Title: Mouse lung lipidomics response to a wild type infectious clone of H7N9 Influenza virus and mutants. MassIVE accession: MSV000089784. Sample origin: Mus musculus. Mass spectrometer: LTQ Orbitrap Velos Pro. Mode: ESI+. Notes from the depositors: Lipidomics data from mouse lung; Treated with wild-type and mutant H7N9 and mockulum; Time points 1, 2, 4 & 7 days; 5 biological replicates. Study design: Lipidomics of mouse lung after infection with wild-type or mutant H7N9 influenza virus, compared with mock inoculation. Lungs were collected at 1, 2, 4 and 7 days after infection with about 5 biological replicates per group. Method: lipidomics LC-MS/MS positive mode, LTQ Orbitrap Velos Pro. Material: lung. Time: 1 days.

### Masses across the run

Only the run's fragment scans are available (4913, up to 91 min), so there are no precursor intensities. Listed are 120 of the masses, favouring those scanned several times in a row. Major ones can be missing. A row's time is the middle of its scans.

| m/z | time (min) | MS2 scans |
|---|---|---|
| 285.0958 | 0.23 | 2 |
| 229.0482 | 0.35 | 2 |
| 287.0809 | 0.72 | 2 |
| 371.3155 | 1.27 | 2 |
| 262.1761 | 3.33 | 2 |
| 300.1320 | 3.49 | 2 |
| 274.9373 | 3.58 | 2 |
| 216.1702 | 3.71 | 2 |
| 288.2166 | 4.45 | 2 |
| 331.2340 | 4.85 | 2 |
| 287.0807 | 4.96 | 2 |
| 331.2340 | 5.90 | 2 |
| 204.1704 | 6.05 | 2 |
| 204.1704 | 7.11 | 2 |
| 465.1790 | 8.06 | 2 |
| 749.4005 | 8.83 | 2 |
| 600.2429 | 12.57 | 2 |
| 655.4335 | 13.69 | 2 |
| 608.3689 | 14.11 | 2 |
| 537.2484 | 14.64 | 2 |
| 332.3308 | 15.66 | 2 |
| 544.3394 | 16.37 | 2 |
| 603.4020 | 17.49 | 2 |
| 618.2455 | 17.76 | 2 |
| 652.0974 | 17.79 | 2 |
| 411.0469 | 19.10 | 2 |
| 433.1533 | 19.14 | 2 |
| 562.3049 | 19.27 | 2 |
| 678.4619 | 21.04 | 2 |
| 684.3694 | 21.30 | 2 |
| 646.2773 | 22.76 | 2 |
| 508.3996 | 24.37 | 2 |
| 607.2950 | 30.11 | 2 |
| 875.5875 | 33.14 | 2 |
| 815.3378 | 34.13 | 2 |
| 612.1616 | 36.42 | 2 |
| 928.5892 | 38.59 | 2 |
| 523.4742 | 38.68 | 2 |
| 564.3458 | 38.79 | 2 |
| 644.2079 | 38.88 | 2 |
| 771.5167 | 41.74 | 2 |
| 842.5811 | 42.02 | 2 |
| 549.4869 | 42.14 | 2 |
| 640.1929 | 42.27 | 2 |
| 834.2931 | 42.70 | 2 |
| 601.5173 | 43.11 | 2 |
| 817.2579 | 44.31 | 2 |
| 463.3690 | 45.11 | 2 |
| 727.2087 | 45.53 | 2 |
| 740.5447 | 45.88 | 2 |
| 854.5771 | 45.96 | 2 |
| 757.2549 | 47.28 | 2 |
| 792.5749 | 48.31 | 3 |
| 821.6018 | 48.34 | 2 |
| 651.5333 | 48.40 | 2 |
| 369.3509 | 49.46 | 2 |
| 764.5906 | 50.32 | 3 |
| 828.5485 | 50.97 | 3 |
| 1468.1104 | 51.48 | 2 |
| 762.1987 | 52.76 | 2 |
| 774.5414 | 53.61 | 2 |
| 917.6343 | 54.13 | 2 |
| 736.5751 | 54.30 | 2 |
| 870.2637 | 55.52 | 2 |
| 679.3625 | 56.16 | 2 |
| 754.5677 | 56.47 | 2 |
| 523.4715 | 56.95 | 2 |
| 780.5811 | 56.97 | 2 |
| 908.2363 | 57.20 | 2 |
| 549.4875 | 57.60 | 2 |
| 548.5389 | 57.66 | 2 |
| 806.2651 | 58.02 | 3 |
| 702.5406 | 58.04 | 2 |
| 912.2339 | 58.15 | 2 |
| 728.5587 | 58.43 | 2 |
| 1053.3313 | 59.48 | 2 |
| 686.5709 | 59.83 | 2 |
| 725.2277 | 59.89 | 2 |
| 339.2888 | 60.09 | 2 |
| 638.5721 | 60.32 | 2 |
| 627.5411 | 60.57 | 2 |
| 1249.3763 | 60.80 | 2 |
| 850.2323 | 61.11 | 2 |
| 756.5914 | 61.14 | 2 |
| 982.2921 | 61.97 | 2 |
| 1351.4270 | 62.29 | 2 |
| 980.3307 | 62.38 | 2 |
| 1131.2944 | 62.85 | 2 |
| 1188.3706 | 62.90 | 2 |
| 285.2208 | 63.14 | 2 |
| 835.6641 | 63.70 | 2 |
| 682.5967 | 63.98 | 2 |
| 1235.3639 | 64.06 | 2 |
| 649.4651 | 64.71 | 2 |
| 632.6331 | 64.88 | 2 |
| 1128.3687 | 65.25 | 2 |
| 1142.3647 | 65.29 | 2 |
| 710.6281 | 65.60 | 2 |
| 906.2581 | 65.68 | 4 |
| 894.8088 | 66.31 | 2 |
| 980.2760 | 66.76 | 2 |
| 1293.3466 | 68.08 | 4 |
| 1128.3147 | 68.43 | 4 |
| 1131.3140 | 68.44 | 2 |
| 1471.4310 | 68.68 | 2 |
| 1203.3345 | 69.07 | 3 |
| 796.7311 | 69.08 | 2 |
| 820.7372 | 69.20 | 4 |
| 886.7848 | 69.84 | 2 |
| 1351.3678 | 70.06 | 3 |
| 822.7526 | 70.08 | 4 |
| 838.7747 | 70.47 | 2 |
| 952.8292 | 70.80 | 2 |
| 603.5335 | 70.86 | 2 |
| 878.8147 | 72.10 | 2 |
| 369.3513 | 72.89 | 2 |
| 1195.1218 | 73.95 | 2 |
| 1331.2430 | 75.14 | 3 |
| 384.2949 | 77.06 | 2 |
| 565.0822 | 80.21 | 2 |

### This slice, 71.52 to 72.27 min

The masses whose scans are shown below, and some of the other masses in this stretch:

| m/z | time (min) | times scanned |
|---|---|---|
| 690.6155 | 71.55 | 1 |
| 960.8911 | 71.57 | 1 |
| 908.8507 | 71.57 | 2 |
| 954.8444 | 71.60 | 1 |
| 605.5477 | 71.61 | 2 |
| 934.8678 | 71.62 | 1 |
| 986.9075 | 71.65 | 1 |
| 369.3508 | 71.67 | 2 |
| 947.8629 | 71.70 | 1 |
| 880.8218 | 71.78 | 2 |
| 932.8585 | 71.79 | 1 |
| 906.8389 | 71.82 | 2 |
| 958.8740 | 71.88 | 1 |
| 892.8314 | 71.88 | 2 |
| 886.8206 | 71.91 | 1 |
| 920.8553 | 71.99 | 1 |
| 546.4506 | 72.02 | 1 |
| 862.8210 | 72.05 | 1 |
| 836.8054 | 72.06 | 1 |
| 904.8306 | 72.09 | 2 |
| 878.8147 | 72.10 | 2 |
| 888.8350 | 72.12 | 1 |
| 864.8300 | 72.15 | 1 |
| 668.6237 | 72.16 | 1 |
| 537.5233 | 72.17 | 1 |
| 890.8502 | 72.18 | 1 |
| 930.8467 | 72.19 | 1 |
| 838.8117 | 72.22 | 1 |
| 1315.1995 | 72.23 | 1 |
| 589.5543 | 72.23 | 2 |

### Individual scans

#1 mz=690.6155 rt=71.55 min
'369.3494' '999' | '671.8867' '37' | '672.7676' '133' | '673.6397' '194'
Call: cholesteryl ester; CE 20:4; C47H76O2; [M+NH4]+.

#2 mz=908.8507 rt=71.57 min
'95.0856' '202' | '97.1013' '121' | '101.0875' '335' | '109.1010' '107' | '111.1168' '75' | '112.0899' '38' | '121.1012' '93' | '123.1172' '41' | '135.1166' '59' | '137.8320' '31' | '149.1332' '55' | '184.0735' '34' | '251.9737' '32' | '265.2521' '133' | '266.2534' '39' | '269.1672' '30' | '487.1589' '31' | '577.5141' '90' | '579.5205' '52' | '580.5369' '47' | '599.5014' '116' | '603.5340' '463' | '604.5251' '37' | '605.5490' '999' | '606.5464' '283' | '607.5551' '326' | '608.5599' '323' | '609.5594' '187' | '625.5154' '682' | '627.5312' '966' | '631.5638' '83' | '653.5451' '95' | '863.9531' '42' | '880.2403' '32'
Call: By mass alone: 149.1332 C11H17+, 135.1166 C10H15+, 121.1012 C9H13+, 111.1168 C8H15+, 109.1010 C8H13+, 97.1013 C7H13+, 95.0856 C7H11+.

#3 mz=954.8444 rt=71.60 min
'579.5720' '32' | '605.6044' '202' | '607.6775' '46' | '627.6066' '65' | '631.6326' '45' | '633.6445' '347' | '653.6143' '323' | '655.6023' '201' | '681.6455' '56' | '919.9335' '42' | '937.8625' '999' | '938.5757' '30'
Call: Best ion formula, uncertain: C61H112NO6+. A better scan would help confirm this.

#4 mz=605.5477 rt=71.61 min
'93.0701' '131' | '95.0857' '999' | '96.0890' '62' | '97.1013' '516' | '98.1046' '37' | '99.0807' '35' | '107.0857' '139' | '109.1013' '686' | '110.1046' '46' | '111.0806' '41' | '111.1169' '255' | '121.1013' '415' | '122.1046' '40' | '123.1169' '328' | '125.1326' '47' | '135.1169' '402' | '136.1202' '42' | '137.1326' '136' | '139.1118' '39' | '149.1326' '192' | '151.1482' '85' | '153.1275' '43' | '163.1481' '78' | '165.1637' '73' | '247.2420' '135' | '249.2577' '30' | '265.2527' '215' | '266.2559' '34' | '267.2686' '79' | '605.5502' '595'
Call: Composition C39H73O4+; not identified further. Estimated probability 0.96.
Peak assignments:
- 93.0701: C7H9+
- 95.0857: C7H11+
- 97.1013: C7H13+
- 107.0857: C8H11+
- 109.1013: C8H13+
- 111.0806: C7H11O+
- 111.1169: C8H15+
- 121.1013: C9H13+
- 123.1169: C9H15+
- 125.1326: C9H17+
- 135.1169: C10H15+
- 137.1326: C10H17+
- 149.1326: C11H17+
- 151.1482: C11H19+
- 153.1275: C10H17O+
- 163.1481: C12H19+
- 165.1637: C12H21+
- 247.2420: C18H31+
- 265.2527: C18H33O+
- 267.2686: C18H35O+
- 605.5502: C39H73O4+ (precursor)

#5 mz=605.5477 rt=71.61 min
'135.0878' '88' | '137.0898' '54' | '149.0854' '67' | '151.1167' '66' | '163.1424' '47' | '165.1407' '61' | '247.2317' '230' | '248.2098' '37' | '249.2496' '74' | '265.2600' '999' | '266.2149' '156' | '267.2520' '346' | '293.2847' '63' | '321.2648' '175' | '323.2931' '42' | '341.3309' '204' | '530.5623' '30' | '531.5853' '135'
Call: Best ion formula, uncertain: C39H73O4+. A better scan would help confirm this.

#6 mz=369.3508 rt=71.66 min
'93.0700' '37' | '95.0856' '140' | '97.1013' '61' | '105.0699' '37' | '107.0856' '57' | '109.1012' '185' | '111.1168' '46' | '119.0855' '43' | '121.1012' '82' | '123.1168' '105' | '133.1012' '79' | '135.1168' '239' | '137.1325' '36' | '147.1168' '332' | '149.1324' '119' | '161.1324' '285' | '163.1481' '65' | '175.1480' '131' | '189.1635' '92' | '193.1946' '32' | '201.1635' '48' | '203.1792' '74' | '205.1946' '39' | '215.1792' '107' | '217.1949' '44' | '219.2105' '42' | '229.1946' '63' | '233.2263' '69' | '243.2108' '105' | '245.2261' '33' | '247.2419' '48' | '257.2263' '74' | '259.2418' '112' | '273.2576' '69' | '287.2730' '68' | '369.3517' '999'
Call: Composition C27H45+; not identified further. Estimated probability 1.00.
Peak assignments:
- 93.0700: C7H9+
- 95.0856: C7H11+
- 97.1013: C7H13+
- 105.0699: C8H9+
- 107.0856: C8H11+
- 109.1012: C8H13+
- 111.1168: C8H15+
- 119.0855: C9H11+
- 121.1012: C9H13+
- 123.1168: C9H15+
- 133.1012: C10H13+
- 135.1168: C10H15+
- 137.1325: C10H17+
- 147.1168: C11H15+
- 149.1324: C11H17+
- 161.1324: C12H17+
- 163.1481: C12H19+
- 175.1480: C13H19+
- 189.1635: C14H21+
- 193.1946: C14H25+
- 201.1635: C15H21+
- 203.1792: C15H23+
- 205.1946: C15H25+
- 215.1792: C16H23+
- 217.1949: C16H25+
- 219.2105: C16H27+
- 229.1946: C17H25+
- 233.2263: C17H29+
- 243.2108: C18H27+
- 245.2261: C18H29+
- 247.2419: C18H31+
- 257.2263: C19H29+
- 259.2418: C19H31+
- 273.2576: C20H33+ loss of C7H12
- 287.2730: C21H35+ loss of C6H10
- 369.3517: C27H45+ (precursor)

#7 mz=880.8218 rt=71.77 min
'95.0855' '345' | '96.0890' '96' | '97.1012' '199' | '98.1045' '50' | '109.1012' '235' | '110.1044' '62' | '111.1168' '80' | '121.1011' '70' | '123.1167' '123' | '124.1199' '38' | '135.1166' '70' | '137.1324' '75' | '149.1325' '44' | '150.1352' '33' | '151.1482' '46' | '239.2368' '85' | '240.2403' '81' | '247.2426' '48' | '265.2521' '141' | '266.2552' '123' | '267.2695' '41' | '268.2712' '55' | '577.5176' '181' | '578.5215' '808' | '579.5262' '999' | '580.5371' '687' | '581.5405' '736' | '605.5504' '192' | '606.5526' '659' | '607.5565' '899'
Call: Best ion formula, uncertain: C55H108NO6+. The selected precursor is its M+2 isotope peak.

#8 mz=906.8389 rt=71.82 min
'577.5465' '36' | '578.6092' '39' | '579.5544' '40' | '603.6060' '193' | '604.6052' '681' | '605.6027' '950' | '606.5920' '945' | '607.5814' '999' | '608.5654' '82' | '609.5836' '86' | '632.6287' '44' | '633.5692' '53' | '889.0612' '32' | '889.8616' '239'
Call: Best ion formula, uncertain: C57H110NO6+. The selected precursor is its M+2 isotope peak.

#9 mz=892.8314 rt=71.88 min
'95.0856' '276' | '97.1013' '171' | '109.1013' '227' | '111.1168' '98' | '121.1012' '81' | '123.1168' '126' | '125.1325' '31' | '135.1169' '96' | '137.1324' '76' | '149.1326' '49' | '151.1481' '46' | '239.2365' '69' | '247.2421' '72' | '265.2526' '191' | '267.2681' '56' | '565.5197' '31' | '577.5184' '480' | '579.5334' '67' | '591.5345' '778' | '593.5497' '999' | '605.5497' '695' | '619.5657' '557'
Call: triacylglycerol; TG 53:1; C56H106O6; [M+NH4]+. Only the total of carbons and double bonds is known.
Peak assignments:
- 95.0856: C7H11+
- 97.1013: C7H13+
- 109.1013: C8H13+
- 111.1168: C8H15+
- 121.1012: C9H13+
- 123.1168: C9H15+
- 135.1169: C10H15+
- 137.1324: C10H17+
- 149.1326: C11H17+
- 151.1481: C11H19+
- 239.2365: C16H31O+
- 247.2421: C18H31+
- 265.2526: C18H33O+
- 267.2681: C18H35O+
- 577.5184: C37H69O4+
- 579.5334: C37H71O4+
- 591.5345: C38H71O4+
- 593.5497: C38H73O4+
- 605.5497: C39H73O4+
- 619.5657: C40H75O4+

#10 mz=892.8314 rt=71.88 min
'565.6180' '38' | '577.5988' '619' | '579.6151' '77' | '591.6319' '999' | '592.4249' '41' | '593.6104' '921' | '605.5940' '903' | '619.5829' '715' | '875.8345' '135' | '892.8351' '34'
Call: Best ion formula, uncertain: C56H110NO6+.

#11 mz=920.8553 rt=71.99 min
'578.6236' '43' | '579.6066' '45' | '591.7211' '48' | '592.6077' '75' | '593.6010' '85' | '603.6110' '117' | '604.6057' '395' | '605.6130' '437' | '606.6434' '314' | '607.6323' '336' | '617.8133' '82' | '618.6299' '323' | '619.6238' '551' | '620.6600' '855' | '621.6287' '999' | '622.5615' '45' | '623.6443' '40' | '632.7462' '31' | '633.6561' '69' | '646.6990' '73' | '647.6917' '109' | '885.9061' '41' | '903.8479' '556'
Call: Best ion formula, uncertain: C58H112NO6+. The selected precursor is its M+2 isotope peak.

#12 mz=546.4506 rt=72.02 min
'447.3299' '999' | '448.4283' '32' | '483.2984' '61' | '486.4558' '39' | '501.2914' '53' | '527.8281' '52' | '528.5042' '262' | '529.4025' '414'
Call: Best ion formula, uncertain: C34H60NO4+. A better scan would help confirm this.

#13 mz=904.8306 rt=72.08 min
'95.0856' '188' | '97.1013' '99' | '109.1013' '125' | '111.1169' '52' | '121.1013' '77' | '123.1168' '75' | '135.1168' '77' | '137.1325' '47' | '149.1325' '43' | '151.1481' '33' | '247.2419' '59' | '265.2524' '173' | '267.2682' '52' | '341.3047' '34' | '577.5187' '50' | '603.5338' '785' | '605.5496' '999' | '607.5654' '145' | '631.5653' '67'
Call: Lipid: TG 54:2 (C57H106O6, [M+NH4]+). Only the total of carbons and double bonds is known.
Peak assignments:
- 95.0856: C7H11+
- 97.1013: C7H13+
- 109.1013: C8H13+
- 111.1169: C8H15+
- 121.1013: C9H13+
- 123.1168: C9H15+
- 135.1168: C10H15+
- 137.1325: C10H17+
- 149.1325: C11H17+
- 247.2419: C18H31+
- 265.2524: C18H33O+
- 267.2682: C18H35O+
- 577.5187: C37H69O4+
- 603.5338: C39H71O4+
- 605.5496: C39H73O4+
- 607.5654: C39H75O4+
- 631.5653: C41H75O4+

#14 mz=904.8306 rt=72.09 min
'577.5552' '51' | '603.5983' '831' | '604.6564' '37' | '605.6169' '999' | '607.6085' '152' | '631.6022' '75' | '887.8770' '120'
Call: Best ion formula, uncertain: C57H110NO6+. A better scan would help confirm this. Much of the strong signal is not assigned to this ion.

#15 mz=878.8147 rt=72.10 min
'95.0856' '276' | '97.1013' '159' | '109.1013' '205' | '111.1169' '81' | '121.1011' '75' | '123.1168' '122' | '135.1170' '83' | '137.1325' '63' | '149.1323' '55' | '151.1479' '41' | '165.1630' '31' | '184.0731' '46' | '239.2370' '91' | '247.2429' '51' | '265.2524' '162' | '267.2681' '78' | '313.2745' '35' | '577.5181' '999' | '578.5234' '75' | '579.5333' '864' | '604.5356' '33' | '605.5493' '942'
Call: Lipid: TG 52:1 (C55H104O6, [M+NH4]+). Only the total of carbons and double bonds is known.
Peak assignments:
- 95.0856: C7H11+
- 97.1013: C7H13+
- 109.1013: C8H13+
- 111.1169: C8H15+
- 121.1011: C9H13+
- 123.1168: C9H15+
- 135.1170: C10H15+
- 137.1325: C10H17+
- 149.1323: C11H17+
- 151.1479: C11H19+
- 239.2370: C16H31O+
- 247.2429: C18H31+
- 265.2524: C18H33O+
- 267.2681: C18H35O+
- 577.5181: C37H69O4+
- 579.5333: C37H71O4+
- 605.5493: C39H73O4+

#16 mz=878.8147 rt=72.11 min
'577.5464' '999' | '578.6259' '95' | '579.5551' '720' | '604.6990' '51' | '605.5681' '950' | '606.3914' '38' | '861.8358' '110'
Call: Best ion formula, uncertain: C55H108NO6+.

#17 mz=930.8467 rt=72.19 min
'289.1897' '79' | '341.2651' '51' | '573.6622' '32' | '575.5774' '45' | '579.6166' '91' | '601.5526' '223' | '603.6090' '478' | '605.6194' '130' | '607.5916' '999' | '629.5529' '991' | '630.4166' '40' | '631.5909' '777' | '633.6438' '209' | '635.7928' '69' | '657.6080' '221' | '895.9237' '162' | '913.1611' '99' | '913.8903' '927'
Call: Composition C59H112NO6+; not identified further. Estimated probability 0.99.
Peak assignments:
- 575.5774: C39H75O2+
- 603.6090: C41H79O2+
- 629.5529: C41H73O4+
- 631.5909: C41H77NO3+•
- 657.6080: C43H79NO3+•

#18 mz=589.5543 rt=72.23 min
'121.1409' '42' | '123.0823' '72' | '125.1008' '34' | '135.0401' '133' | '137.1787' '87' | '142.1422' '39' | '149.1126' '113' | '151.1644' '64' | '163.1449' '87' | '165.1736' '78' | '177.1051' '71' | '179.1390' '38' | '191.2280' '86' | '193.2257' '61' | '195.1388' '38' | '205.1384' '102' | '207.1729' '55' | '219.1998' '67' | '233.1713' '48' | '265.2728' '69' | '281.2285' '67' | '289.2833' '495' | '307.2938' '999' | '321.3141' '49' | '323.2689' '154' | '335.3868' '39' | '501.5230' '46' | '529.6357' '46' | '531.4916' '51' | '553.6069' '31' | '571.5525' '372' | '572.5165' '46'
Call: Best ion formula, uncertain: C39H73O3+. A better scan would help confirm this. Much of the strong signal is not assigned to this ion.

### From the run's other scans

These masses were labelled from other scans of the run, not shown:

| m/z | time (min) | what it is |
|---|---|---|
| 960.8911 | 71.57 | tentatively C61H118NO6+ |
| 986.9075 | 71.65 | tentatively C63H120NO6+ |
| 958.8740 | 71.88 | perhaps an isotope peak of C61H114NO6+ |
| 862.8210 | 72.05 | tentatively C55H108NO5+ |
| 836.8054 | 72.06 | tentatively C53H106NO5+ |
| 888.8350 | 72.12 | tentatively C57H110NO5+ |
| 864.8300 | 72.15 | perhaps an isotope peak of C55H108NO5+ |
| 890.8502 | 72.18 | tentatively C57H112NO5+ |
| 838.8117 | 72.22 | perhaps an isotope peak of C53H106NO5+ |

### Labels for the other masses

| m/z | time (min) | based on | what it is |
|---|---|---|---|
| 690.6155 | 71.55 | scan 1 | CE 20:4, C47H76O2 [M+NH4]+ |
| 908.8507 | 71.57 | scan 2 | not assigned |
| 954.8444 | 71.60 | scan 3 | tentatively C61H112NO6+ |
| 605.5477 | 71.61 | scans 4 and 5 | C39H73O4+ |
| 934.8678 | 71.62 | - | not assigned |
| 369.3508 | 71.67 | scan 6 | C27H45+ |
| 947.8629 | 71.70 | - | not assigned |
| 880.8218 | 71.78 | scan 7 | perhaps an isotope peak of C55H108NO6+ |
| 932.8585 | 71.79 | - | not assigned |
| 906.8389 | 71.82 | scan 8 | perhaps an isotope peak of C57H110NO6+ |
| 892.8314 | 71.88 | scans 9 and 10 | TG 53:1, C56H106O6 [M+NH4]+ |
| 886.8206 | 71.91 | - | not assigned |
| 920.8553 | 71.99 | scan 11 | perhaps an isotope peak of C58H112NO6+ |
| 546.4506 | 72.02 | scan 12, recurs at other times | tentatively C34H60NO4+ (perhaps background, or a peak's tail) |
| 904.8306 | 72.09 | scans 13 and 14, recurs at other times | TG 54:2, C57H106O6 [M+NH4]+ (perhaps background, or a peak's tail) |
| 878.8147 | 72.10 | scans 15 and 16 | TG 52:1, C55H104O6 [M+NH4]+ |
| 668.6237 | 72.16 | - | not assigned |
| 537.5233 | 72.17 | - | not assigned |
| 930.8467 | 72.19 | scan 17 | C59H112NO6+ |
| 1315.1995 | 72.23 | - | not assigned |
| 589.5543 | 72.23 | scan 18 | tentatively C39H73O3+ (the spectrum may be mixed) |